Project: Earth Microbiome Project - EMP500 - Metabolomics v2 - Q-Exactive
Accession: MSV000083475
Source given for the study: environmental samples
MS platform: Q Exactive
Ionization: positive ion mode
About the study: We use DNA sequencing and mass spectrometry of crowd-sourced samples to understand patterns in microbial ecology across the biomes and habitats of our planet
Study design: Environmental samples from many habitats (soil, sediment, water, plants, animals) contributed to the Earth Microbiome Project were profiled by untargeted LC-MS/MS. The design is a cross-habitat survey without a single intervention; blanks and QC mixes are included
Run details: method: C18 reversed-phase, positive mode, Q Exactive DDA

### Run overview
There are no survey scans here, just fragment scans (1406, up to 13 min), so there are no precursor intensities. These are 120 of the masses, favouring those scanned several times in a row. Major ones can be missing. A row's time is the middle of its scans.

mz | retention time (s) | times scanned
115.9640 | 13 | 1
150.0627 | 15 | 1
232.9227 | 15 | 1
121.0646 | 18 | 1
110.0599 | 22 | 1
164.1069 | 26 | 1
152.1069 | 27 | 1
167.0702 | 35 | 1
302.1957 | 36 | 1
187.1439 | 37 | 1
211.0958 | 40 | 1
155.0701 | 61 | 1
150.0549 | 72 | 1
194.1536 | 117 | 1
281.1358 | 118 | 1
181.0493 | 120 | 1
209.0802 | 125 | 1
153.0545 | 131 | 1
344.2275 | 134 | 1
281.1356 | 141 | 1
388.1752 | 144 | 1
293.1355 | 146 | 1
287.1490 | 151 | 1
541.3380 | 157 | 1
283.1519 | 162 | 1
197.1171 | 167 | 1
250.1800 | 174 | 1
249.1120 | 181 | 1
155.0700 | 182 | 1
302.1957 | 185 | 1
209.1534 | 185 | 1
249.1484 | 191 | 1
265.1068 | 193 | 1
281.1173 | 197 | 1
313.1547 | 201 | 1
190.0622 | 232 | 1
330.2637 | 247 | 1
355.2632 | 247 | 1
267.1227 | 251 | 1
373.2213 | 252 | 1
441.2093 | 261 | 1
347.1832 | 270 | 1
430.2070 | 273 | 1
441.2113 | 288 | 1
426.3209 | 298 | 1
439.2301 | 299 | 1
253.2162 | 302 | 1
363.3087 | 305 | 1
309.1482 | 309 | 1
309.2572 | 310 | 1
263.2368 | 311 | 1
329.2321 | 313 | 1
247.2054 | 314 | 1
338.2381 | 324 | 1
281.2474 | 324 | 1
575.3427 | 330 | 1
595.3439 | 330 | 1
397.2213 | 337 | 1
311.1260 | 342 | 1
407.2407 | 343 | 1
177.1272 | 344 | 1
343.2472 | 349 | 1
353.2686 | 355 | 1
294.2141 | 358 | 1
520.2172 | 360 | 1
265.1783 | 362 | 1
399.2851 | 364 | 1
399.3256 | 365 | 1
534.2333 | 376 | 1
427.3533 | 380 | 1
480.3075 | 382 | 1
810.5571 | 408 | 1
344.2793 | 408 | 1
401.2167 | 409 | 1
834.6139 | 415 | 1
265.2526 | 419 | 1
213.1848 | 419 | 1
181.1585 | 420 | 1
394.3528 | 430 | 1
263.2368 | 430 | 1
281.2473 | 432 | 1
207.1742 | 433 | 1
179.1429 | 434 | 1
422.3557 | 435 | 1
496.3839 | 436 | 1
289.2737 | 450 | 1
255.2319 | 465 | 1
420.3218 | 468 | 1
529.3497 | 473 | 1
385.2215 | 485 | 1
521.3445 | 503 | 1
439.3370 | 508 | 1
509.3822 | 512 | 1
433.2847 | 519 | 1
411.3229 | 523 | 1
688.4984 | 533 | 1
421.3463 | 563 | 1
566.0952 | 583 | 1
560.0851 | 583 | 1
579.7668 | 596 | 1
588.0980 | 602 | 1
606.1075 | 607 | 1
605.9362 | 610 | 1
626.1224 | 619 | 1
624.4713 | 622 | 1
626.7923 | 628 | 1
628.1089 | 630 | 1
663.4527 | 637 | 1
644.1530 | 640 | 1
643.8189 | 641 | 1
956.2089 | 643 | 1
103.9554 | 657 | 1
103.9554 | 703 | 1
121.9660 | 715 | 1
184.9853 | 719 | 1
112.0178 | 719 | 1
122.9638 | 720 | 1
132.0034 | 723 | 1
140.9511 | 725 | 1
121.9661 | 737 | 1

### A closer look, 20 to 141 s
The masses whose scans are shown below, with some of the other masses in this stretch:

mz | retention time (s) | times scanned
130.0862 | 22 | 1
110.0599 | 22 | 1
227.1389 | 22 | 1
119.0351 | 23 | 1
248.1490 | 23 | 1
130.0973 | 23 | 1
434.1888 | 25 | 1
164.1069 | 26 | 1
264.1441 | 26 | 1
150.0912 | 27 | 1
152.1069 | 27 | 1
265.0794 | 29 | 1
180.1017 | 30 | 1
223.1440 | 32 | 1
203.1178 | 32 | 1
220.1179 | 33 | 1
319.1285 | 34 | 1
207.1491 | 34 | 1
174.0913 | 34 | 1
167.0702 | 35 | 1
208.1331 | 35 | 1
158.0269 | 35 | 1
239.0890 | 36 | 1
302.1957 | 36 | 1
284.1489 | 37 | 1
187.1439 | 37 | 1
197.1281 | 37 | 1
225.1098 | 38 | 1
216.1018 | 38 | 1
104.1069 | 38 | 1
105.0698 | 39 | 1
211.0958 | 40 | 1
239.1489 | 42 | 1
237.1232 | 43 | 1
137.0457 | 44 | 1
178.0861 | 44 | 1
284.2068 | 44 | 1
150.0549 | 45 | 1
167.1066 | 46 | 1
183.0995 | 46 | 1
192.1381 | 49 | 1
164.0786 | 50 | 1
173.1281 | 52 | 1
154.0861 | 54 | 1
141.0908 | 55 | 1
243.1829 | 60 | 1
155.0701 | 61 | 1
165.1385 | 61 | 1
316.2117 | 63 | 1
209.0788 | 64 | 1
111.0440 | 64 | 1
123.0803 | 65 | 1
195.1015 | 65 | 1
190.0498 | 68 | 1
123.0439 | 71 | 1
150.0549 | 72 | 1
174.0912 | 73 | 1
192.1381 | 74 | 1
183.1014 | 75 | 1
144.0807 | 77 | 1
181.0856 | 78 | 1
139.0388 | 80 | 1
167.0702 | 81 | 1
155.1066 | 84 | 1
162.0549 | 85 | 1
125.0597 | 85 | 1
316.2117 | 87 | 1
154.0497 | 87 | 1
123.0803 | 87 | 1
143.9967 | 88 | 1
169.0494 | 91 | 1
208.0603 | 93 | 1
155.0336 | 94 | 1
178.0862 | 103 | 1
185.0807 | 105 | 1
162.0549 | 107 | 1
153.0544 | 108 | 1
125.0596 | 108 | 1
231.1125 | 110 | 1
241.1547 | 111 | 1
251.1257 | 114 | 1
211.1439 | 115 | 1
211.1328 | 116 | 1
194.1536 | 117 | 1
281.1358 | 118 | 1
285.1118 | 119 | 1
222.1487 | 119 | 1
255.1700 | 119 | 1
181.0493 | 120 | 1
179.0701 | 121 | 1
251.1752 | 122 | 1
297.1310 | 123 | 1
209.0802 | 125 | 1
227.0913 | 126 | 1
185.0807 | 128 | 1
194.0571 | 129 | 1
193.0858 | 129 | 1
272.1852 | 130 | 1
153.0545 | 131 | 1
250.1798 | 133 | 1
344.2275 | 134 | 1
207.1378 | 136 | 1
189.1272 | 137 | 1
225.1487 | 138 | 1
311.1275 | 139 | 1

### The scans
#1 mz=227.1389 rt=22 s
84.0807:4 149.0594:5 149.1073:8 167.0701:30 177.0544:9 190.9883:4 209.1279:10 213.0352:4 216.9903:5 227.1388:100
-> Ion formula probably C11H19N2O3+.
Annotated peaks: 227.1388: precursor; 209.1279: C11H17N2O2+ loss of H2O; 167.0701: C9H11O3+ loss of C2H8N2; 149.1073: C9H13N2+ loss of C2H6O3; 149.0594: C9H9O2+; 84.0807: C5H10N+

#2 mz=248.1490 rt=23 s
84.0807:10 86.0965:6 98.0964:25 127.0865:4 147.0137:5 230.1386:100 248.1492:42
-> Ion C11H22NO5+, likely [M+H]+ of C11H21NO5; structure open.
Annotated peaks: 248.1492: precursor; 230.1386: C11H20NO4+ loss of H2O; 98.0964: C6H12N+; 86.0965: C5H12N+; 84.0807: C5H10N+
Chance of each structure for C11H21NO5 [M+H]+: OCC1OC(O)(CN2CCCCC2)C(O)C1O (0.12); 2-(hydroxymethyl)-6-piperidin-1-yloxane-3,4,5-triol, OCC1OC(N2CCCCC2)C(O)C(O)C1O (0.05); none of these (0.83)

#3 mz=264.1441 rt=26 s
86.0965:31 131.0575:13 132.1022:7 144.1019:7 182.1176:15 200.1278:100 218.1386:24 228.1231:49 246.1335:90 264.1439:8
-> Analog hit: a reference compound | CC(C)CC(NC(C=O)C(O)C(O)C(O)CO)C(=O)O | [M+H]+ | delta -30.0106 | -CH2O. So [M+H]+ of C11H21NO6. Treat the relationship as a lead only.
Annotated peaks: 264.1439: precursor; 246.1335: C11H20NO5+ loss of H2O; 228.1231: C11H18NO4+ loss of 2 H2O; 218.1386: C10H20NO4+ loss of CH2O2; 200.1278: C10H18NO3+ loss of CH2O2 + H2O; 182.1176: C10H16NO2+; 144.1019: C7H14NO2+; 132.1022: C6H14NO2+; 86.0965: C5H12N+

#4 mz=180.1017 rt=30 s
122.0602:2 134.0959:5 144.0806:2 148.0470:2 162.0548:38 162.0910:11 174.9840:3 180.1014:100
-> Ion formula C10H14NO2+; adduct and structure open.

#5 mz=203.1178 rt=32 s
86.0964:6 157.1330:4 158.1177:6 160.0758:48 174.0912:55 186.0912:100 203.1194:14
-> Ion formula C12H15N2O+; adduct and structure open.
Annotated peaks: 203.1194: precursor; 186.0912: C12H12NO+ loss of NH3; 174.0912: C11H12NO+ loss of CH3N; 160.0758: C10H10NO+ loss of C2H5N

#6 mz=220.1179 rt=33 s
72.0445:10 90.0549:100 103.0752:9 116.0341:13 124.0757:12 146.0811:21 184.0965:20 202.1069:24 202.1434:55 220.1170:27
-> Likely pantothenic acid, CC(C)(CO)C(O)C(=O)NCCC(=O)O (C9H17NO5, [M+H]+).
Annotated peaks: 220.1170: precursor; 202.1069: C9H16NO4+ loss of H2O; 184.0965: C9H14NO3+ loss of 2 H2O; 146.0811: C6H12NO3+ (piece *NC(=O)C(O)C(C)(C)CO); 124.0757: C7H10NO+; 116.0341: C4H6NO3+ (piece *C(=O)NCCC(=O)O); 103.0752: C5H11O2+ (piece *C(O)C(C)(C)CO); 90.0549: C3H8NO2+; 72.0445: C3H6NO+
Chance of each structure for C9H17NO5 [M+H]+: pantothenic acid, CC(C)(CO)C(O)C(=O)NCCC(=O)O (0.85); none of these (0.15)

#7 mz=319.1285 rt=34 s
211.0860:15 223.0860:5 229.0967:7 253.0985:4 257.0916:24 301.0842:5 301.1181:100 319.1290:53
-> Ion C16H19N2O5+, likely [M+H]+ of C16H18N2O5; structure open. A better scan would help confirm this.
Annotated peaks: 319.1290: precursor; 301.1181: C16H17N2O4+ loss of H2O; 257.0916: C14H13N2O3+ loss of C2H6O2; 229.0967: C13H13N2O2+ loss of C3H6O3; 223.0860: C14H11N2O+; 211.0860: C13H11N2O+
Chance of each structure for C16H18N2O5 [M+H]+: 1-(9H-pyrido[3,4-b]indol-1-yl)pentane-1,2,3,4,5-pentol, OCC(O)C(O)C(O)C(O)c1nccc2c1[nH]c1ccccc12 (in silico) (0.08); OCc1cc2c([nH]c3ccccc32)c(C(O)C(O)C(O)CO)n1 (0.04); 1-(1H-perimidin-2-yl)pentane-1,2,3,4,5-pentol, OCC(O)C(O)C(O)C(O)C1=Nc2cccc3cccc(c23)N1 (0.03); none of these (0.85)

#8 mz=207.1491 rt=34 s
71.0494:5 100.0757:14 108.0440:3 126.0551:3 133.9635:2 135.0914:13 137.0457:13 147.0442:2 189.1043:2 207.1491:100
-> Ion C12H19N2O+, likely [M+H]+ of C12H18N2O; structure open.
Annotated peaks: 207.1491: precursor; 135.0914: C8H11N2+ loss of C4H8O; 108.0440: C6H6NO+ loss of C6H13N; 100.0757: C5H10NO+; 71.0494: C4H7O+

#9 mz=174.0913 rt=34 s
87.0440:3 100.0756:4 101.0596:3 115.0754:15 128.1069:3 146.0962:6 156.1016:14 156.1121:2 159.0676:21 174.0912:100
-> Ion formula C11H12NO+; adduct and structure open. Possibly formed in the source.

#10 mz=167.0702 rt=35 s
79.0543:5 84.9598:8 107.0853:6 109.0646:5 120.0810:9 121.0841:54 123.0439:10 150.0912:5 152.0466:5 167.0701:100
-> Fragments with one fitting formula: 123.0439 C7H7O2+, 109.0646 C7H9O+, 107.0853 C8H11+, 79.0543 C6H7+.

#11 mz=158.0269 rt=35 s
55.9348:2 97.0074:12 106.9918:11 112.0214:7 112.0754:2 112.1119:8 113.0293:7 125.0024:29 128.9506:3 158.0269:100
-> Ion formula probably C6H8NO2S+. This spectrum alone may not be enough to confirm it.

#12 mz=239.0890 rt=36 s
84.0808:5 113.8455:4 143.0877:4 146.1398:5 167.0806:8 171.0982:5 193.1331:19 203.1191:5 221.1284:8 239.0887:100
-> Fragments with one fitting formula: 84.0808 C5H10N+.

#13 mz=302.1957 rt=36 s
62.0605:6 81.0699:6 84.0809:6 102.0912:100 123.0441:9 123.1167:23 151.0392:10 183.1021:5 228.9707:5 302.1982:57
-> Formula candidates: C15H28NO5+ 0.81. If right, neutral C15H27NO5, [M+H]+. Assuming C15H28NO5+: assigned product ions: 183.1021 C10H15O3+, 151.0392 C8H7O3+, 123.1167 C9H15+, 123.0441 C7H7O2+, 102.0912 C5H12NO+, 84.0809 C5H10N+, 81.0699 C6H9+, 62.0605 C2H8NO+.

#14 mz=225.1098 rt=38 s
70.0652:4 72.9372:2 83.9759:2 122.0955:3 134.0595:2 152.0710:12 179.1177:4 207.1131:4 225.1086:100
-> Fragments with one fitting formula: 152.0710 C8H10NO2+, 70.0652 C4H8N+.

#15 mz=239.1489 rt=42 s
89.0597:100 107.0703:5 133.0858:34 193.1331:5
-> Ion formula C10H23O6+; adduct and structure open. Class: Organooxygen compounds.
Annotated peaks: 133.0858: C6H13O3+; 107.0703: C4H11O3+; 89.0597: C4H9O2+

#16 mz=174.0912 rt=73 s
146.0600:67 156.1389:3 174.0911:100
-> Ion C11H12NO+, likely [M+H]+ of C11H11NO; structure open.
Annotated peaks: 174.0911: precursor; 146.0600: C9H8NO+ loss of C2H4
Chance of each structure: ethyl (E)-3-(4-aminophenyl)prop-2-enoate, CCOC(=O)C=Cc1ccc(N)cc1 as [M+H-H2O]+ (0.06); 1-ethylquinolin-4-one, CCn1ccc(=O)c2ccccc21 as [M+H]+ (0.04); none of these (0.90)

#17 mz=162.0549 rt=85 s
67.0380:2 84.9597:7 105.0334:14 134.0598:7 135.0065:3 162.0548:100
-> Ion C9H8NO2+, likely [M+H]+ of C9H7NO2; structure open.
Annotated peaks: 162.0548: precursor; 134.0598: C8H8NO+ loss of CO; 105.0334: C7H5O+ loss of C2H3NO
Chance of each structure: 3-methanimidoyl-2-benzofuran-1-ol, N=Cc1oc(O)c2ccccc12 as [M+H]+ (0.12); Hippuric acid, O=C(O)CNC(=O)c1ccccc1 as [M+H-H2O]+ (0.09); none of these (0.79)

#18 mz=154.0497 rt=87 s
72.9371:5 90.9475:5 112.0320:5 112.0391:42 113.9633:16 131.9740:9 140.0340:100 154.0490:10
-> Ion C7H8NO3+, likely [M+H]+ of C7H7NO3; structure open.
Annotated peaks: 154.0490: precursor; 140.0340: C6H6NO3+ loss of CH2; 112.0391: C5H6NO2+ loss of C2H2O

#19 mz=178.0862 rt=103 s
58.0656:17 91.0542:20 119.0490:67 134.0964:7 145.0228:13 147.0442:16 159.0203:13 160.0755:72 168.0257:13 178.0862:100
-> Ion formula C10H12NO2+; adduct and structure open.
Annotated peaks: 178.0862: precursor; 160.0755: C10H10NO+ loss of H2O; 147.0442: C9H7O2+ loss of CH5N; 134.0964: C9H12N+ loss of CO2; 119.0490: C8H7O+ loss of C2H5NO; 91.0542: C7H7+ loss of C3H5NO2; 58.0656: C3H8N+

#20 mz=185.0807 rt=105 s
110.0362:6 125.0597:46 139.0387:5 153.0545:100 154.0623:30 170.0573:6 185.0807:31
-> [M+H]+ of 3,4,5-Trimethoxyphenol (C9H12O4); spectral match. COc1cc(O)cc(OC)c1OC. Class: Benzenoids > Phenols.
Annotated peaks: 185.0807: precursor; 154.0623: C8H10O3+•; 153.0545: C8H9O3+ loss of CH4O; 139.0387: C7H7O3+ loss of C2H6O; 125.0597: C7H9O2+ loss of C2H4O2

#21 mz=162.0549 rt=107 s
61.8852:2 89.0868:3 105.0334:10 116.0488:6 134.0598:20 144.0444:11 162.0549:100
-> Ion C9H8NO2+, likely [M+H]+ of C9H7NO2; structure open.
Annotated peaks: 162.0549: precursor; 144.0444: C9H6NO+ loss of H2O; 134.0598: C8H8NO+ loss of CO; 116.0488: C8H6N+ loss of CH2O2; 105.0334: C7H5O+ loss of C2H3NO

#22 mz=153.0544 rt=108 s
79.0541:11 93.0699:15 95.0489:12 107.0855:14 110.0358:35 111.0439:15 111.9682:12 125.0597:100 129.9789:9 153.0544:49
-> Ion formula C8H9O3+; adduct and structure open. Possibly formed in the source.
Annotated peaks: 153.0544: precursor; 125.0597: C7H9O2+ loss of CO; 111.0439: C6H7O2+ loss of C2H2O; 110.0358: C6H6O2+•; 95.0489: C6H7O+ loss of C2H2O2; 79.0541: C6H7+ loss of C2H2O3

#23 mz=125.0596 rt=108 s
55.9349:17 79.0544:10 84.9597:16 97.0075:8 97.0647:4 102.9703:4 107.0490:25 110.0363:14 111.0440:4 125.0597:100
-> Ion formula C7H9O2+; adduct and structure open. Class: Phenols.
Annotated peaks: 125.0597: precursor; 111.0440: C6H7O2+ loss of CH2; 110.0363: C6H6O2+•; 107.0490: C7H7O+ loss of H2O; 97.0647: C6H9O+ loss of CO; 79.0544: C6H7+ loss of CH2O2
Chance of each structure for C7H8O2 [M+H]+: Guaiacol, COc1ccccc1O (0.17); 4-Methylcatechol, Cc1ccc(O)c(O)c1 (0.05); Methylhydroquinone, Cc1cc(O)ccc1O (0.04); 4-Methoxyphenol, COc1ccc(O)cc1 (0.04); 3-methylcatechol, Cc1cccc(O)c1O (0.03); none of these (0.67)

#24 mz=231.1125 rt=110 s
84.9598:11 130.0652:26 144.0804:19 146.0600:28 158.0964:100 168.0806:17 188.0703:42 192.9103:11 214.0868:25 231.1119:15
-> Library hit: Tetrahydroharman-3-carboxylic acid; C13H14N2O2; [M+H]+; c1cccc2c3c([nH]c12)C(C)NC(C(=O)O)C3. Class: Alkaloids and derivatives / Harmala alkaloids.
Annotated peaks: 231.1119: precursor; 214.0868: C13H12NO2+ loss of NH3; 188.0703: C11H10NO2+ loss of C2H5N; 168.0806: C12H10N+ loss of CH5NO2; 158.0964: C11H12N+ loss of C2H3NO2; 146.0600: C9H8NO+ loss of C4H7NO; 144.0804: C10H10N+ loss of C3H5NO2; 130.0652: C9H8N+ indolylmethyl (quinolinium)

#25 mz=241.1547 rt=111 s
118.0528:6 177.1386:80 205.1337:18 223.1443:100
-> Ion C12H21N2O3+, likely [M+H]+ of C12H20N2O3; structure open.
Annotated peaks: 223.1443: C12H19N2O2+ loss of H2O; 205.1337: C12H17N2O+ loss of 2 H2O; 177.1386: C11H17N2+ loss of CH2O2 + H2O

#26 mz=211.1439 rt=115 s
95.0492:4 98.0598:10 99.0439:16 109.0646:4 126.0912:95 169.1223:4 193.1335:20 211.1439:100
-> Ion C11H19N2O2+, likely [M+H]+ of C11H18N2O2; structure open. Class: Pyrrolidines.
Annotated peaks: 211.1439: precursor; 193.1335: C11H17N2O+ loss of H2O; 169.1223: C10H17O2+ loss of CH2N2; 126.0912: C7H12NO+ loss of C4H7NO; 109.0646: C7H9O+; 99.0439: C5H7O2+; 98.0598: C5H8NO+; 95.0492: C6H7O+
Chance of each structure for C11H18N2O2 [M+H]+: 1-[3-(2-oxopyrrolidin-1-yl)propyl]pyrrolidin-2-one, O=C1CCCN1CCCN1CCCC1=O (0.43); 2-methyl-N-[3-(2-oxopyrrolidin-1-yl)propyl]prop-2-enamide, C=C(C)C(=O)NCCCN1CCCC1=O (0.04); none of these (0.53)

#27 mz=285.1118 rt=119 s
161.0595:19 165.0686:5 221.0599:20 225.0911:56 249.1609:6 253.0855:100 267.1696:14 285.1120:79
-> Ion formula C17H17O4+; adduct and structure open.
Annotated peaks: 285.1120: precursor; 253.0855: C16H13O3+ loss of CH4O; 225.0911: C15H13O2+ loss of C2H4O2; 221.0599: C15H9O2+; 161.0595: C10H9O2+

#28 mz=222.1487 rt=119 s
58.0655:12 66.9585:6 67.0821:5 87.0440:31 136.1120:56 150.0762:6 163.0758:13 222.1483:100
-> Ion formula C13H20NO2+; adduct and structure open.
Annotated peaks: 222.1483: precursor; 163.0758: C10H11O2+ loss of C3H9N; 136.1120: C9H14N+ loss of C4H6O2; 87.0440: C4H7O2+; 58.0655: C3H8N+

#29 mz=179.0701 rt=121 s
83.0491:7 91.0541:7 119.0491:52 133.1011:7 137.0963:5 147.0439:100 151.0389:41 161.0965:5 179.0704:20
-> Ion formula C10H11O3+; adduct and structure open.
Annotated peaks: 179.0704: precursor; 151.0389: C8H7O3+ loss of C2H4; 147.0439: C9H7O2+ loss of CH4O; 119.0491: C8H7O+ loss of C2H4O2; 91.0541: C7H7+ loss of C3H4O3; 83.0491: C5H7O+ loss of C5H4O2

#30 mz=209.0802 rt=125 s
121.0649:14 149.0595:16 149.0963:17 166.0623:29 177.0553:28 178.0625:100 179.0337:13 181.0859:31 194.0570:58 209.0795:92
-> Ion formula C11H13O4+; adduct and structure open.
Annotated peaks: 209.0795: precursor; 194.0570: C10H10O4+•; 181.0859: C10H13O3+ loss of CO; 179.0337: C9H7O4+ loss of C2H6; 178.0625: C10H10O3+•; 177.0553: C10H9O3+ loss of CH4O; 166.0623: C9H10O3+•; 149.0595: C9H9O2+ loss of C2H4O2; 121.0649: C8H9O+ loss of C3H4O3

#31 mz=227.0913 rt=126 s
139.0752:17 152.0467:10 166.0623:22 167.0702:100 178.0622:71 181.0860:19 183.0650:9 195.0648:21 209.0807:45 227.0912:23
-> Ion C11H15O5+, likely [M+H]+ of C11H14O5; structure open.
Annotated peaks: 227.0912: precursor; 209.0807: C11H13O4+ loss of H2O; 195.0648: C10H11O4+ loss of CH4O; 183.0650: C9H11O4+ loss of C2H4O; 181.0860: C10H13O3+ loss of CH2O2; 178.0622: C10H10O3+•; 167.0702: C9H11O3+ loss of C2H4O2; 166.0623: C9H10O3+•; 139.0752: C8H11O2+ loss of C3H4O3

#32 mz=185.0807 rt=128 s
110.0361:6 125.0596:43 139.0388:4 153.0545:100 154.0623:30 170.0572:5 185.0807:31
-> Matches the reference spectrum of 3,4,5-Trimethoxyphenol. Formula C9H12O4, ion [M+H]+, structure COc1cc(O)cc(OC)c1OC. Compound class: Phenols.
Annotated peaks: 185.0807: precursor; 154.0623: C8H10O3+•; 153.0545: C8H9O3+ loss of CH4O; 139.0388: C7H7O3+ loss of C2H6O; 125.0596: C7H9O2+ loss of C2H4O2

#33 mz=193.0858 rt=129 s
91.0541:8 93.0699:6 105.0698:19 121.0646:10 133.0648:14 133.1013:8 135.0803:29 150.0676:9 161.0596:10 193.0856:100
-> Ion formula C11H13O3+; adduct and structure open.
Annotated peaks: 193.0856: precursor; 161.0596: C10H9O2+ loss of CH4O; 150.0676: C9H10O2+•; 135.0803: C9H11O+ loss of C2H2O2; 133.0648: C9H9O+ loss of C2H4O2; 121.0646: C8H9O+ loss of C3H4O2; 105.0698: C8H9+ loss of C3H4O3; 93.0699: C7H9+; 91.0541: C7H7+

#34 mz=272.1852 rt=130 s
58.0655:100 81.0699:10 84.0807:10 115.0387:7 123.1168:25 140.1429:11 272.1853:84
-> Ion formula C14H26NO4+; adduct and structure open. Class: Fatty Acyls.
Annotated peaks: 272.1853: precursor; 140.1429: C9H18N+; 123.1168: C9H15+; 115.0387: C5H7O3+; 84.0807: C5H10N+; 81.0699: C6H9+; 58.0655: C3H8N+

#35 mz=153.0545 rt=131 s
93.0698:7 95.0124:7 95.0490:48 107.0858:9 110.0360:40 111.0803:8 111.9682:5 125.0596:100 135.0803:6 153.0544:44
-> Ion formula C8H9O3+; adduct and structure open. Possibly formed in the source.
Annotated peaks: 153.0544: precursor; 125.0596: C7H9O2+ loss of CO; 110.0360: C6H6O2+•; 95.0490: C6H7O+ loss of C2H2O2; 95.0124: C5H3O2+ loss of C3H6O

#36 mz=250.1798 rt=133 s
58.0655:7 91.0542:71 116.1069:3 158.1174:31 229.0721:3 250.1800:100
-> Ion C15H24NO2+, likely [M]+ of C15H24NO2; structure open. Class: Benzene and substituted derivatives.
Annotated peaks: 250.1800: precursor; 158.1174: C8H16NO2+ loss of C7H8; 116.1069: C6H14NO+; 91.0542: C7H7+; 58.0655: C3H8N+
Chance of each structure for C15H24NO2 [M]+: C[N+](C)(CCCCCC(=O)O)Cc1ccccc1 (in silico) (0.23); none of these (0.77)

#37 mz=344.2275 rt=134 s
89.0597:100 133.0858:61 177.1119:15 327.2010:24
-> heptaethylene glycol, OCCOCCOCCOCCOCCOCCOCCO; C14H30O8, [M+NH4]+. No standard was run. Class: Organooxygen compounds.
Annotated peaks: 327.2010: C14H31O8+ loss of NH3; 177.1119: C8H17O4+ (piece *CCOCCOCCOCCO); 133.0858: C6H13O3+ (piece *CCOCCOCCO); 89.0597: C4H9O2+ (piece *CCOCCO)
Chance of each structure for C14H30O8 [M+NH4]+: heptaethylene glycol, OCCOCCOCCOCCOCCOCCOCCO (0.96); none of these (0.04)

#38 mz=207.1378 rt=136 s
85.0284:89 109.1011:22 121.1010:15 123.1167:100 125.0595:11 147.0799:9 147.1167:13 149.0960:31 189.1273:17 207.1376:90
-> Ion formula C13H19O2+; adduct and structure open.
Annotated peaks: 207.1376: precursor; 189.1273: C13H17O+ loss of H2O; 149.0960: C10H13O+ loss of C3H6O; 147.1167: C11H15+ loss of C2H4O2; 147.0799: C10H11O+ loss of C3H8O; 125.0595: C7H9O2+ loss of C6H10; 123.1167: C9H15+ loss of C4H4O2; 121.1010: C9H13+ loss of C4H6O2; 109.1011: C8H13+ loss of C5H6O2; 85.0284: C4H5O2+

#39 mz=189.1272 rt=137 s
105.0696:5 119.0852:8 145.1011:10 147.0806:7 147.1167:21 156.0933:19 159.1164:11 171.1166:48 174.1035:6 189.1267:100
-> Ion formula C13H17O+; adduct and structure open.
Annotated peaks: 189.1267: precursor; 174.1035: C12H14O+•; 171.1166: C13H15+ loss of H2O; 159.1164: C12H15+ loss of CH2O; 156.0933: C12H12+•; 147.1167: C11H15+ loss of C2H2O; 147.0806: C10H11O+ loss of C3H6; 145.1011: C11H13+ loss of C2H4O; 119.0852: C9H11+ loss of C4H6O; 105.0696: C8H9+ loss of C5H8O

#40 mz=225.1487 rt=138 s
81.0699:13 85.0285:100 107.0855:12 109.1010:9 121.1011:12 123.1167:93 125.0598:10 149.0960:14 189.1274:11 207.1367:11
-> Ion formula C13H21O3+; adduct and structure open.
Annotated peaks: 189.1274: C13H17O+ loss of 2 H2O; 149.0960: C10H13O+ loss of C3H8O2; 125.0598: C7H9O2+; 123.1167: C9H15+; 121.1011: C9H13+; 109.1010: C8H13+; 107.0855: C8H11+; 85.0285: C4H5O2+; 81.0699: C6H9+

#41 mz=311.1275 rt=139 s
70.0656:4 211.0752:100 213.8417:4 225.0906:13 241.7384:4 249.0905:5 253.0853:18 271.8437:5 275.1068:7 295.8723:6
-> Ion formula C19H19O4+; adduct and structure open.
Annotated peaks: 275.1068: C19H15O2+ loss of 2 H2O; 253.0853: C16H13O3+ loss of C3H6O; 249.0905: C17H13O2+ loss of C2H6O2; 225.0906: C15H13O2+ loss of C4H6O2; 211.0752: C14H11O2+

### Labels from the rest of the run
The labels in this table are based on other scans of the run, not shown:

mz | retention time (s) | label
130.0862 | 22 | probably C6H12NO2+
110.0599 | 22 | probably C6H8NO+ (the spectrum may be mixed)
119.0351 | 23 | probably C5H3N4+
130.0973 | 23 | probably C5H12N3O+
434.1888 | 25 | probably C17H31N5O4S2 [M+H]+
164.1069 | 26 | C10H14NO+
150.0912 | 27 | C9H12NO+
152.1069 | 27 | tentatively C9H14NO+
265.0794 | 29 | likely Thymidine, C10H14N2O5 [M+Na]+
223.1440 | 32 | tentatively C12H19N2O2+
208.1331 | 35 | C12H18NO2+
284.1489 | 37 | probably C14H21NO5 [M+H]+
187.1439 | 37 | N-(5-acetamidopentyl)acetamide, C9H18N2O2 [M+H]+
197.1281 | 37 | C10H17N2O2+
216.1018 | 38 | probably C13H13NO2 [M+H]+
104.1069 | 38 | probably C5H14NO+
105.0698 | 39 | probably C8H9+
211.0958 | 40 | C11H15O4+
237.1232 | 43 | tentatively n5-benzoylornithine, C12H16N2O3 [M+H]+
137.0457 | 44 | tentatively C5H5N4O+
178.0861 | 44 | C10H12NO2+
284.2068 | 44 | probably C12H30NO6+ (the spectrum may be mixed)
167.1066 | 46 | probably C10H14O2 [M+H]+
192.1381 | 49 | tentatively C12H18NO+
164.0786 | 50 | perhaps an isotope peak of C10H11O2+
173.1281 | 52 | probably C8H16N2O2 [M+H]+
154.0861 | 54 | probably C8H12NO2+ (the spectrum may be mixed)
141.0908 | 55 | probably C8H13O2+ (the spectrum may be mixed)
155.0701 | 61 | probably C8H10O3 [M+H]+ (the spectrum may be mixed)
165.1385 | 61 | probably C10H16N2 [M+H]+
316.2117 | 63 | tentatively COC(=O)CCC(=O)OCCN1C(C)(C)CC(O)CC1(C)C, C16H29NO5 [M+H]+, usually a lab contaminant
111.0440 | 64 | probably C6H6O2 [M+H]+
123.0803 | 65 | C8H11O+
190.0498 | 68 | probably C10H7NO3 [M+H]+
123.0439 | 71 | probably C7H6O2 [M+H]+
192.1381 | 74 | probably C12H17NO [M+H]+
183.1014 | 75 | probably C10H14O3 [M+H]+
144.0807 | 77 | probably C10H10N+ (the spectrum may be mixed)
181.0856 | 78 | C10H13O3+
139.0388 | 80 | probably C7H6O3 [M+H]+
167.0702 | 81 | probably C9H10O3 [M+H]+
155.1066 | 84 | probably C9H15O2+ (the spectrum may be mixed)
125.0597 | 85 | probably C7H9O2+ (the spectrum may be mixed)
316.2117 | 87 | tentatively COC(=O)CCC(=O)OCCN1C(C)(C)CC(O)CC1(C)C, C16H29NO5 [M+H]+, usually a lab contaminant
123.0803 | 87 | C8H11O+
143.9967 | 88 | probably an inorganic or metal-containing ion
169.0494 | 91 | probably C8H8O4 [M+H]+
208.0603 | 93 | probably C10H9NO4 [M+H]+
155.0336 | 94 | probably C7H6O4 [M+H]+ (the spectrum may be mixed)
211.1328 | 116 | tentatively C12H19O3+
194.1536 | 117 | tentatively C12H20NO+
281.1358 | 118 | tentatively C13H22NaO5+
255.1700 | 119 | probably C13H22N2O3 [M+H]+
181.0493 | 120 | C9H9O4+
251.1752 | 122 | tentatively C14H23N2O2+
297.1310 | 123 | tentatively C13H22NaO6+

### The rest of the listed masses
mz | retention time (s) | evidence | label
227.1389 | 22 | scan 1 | tentatively C11H19N2O3+
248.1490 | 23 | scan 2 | probably C11H21NO5 [M+H]+
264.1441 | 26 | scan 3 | probably C11H21NO6 [M+H]+
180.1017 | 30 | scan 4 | probably C10H14NO2+
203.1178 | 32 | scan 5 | C12H15N2O+
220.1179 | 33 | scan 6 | likely pantothenic acid, C9H17NO5 [M+H]+
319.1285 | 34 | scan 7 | probably C16H18N2O5 [M+H]+
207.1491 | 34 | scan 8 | probably C12H18N2O [M+H]+
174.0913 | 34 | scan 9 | probably C11H12NO+
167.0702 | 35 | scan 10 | unassigned
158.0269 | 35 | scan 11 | tentatively C6H8NO2S+
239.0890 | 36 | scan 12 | unassigned
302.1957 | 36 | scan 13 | unassigned
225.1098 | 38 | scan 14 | unassigned
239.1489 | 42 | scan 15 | C10H23O6+
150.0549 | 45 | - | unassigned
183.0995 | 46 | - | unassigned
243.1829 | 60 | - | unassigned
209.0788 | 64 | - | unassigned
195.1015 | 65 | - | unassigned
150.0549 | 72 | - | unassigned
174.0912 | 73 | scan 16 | probably C11H11NO [M+H]+
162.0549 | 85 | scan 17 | probably C9H7NO2 [M+H]+
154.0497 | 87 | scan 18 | probably C7H7NO3 [M+H]+
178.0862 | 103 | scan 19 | C10H12NO2+
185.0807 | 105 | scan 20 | putatively 3,4,5-Trimethoxyphenol, C9H12O4 [M+H]+
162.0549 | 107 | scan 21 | probably C9H7NO2 [M+H]+
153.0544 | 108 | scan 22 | C8H9O3+
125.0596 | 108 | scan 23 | C7H9O2+
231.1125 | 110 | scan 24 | putatively Tetrahydroharman-3-carboxylic acid, C13H14N2O2 [M+H]+
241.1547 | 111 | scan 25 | probably C12H20N2O3 [M+H]+
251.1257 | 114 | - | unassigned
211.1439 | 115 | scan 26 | probably C11H18N2O2 [M+H]+
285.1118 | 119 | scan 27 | C17H17O4+
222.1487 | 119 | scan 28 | C13H20NO2+
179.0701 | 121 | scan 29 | C10H11O3+
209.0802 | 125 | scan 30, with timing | probably [M+H-H2O]+ of the molecule that gives 227.0913 (C11H14O5)
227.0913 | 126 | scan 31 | probably C11H14O5 [M+H]+
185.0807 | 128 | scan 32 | putatively 3,4,5-Trimethoxyphenol, C9H12O4 [M+H]+
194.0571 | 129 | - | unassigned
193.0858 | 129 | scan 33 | C11H13O3+
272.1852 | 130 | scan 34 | C14H26NO4+
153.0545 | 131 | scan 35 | C8H9O3+
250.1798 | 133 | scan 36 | probably C15H24NO2 [M]+
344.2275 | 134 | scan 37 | heptaethylene glycol, C14H30O8 [M+NH4]+, usually a lab contaminant
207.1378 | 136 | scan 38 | C13H19O2+
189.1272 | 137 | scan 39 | C13H17O+
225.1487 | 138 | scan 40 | C13H21O3+
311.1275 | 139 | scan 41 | C19H19O4+

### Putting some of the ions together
- At 126 s, 2 masses probably come from one molecule, C11H14O5: 227.0913 [M+H]+ and 209.0802 [M+H-H2O]+.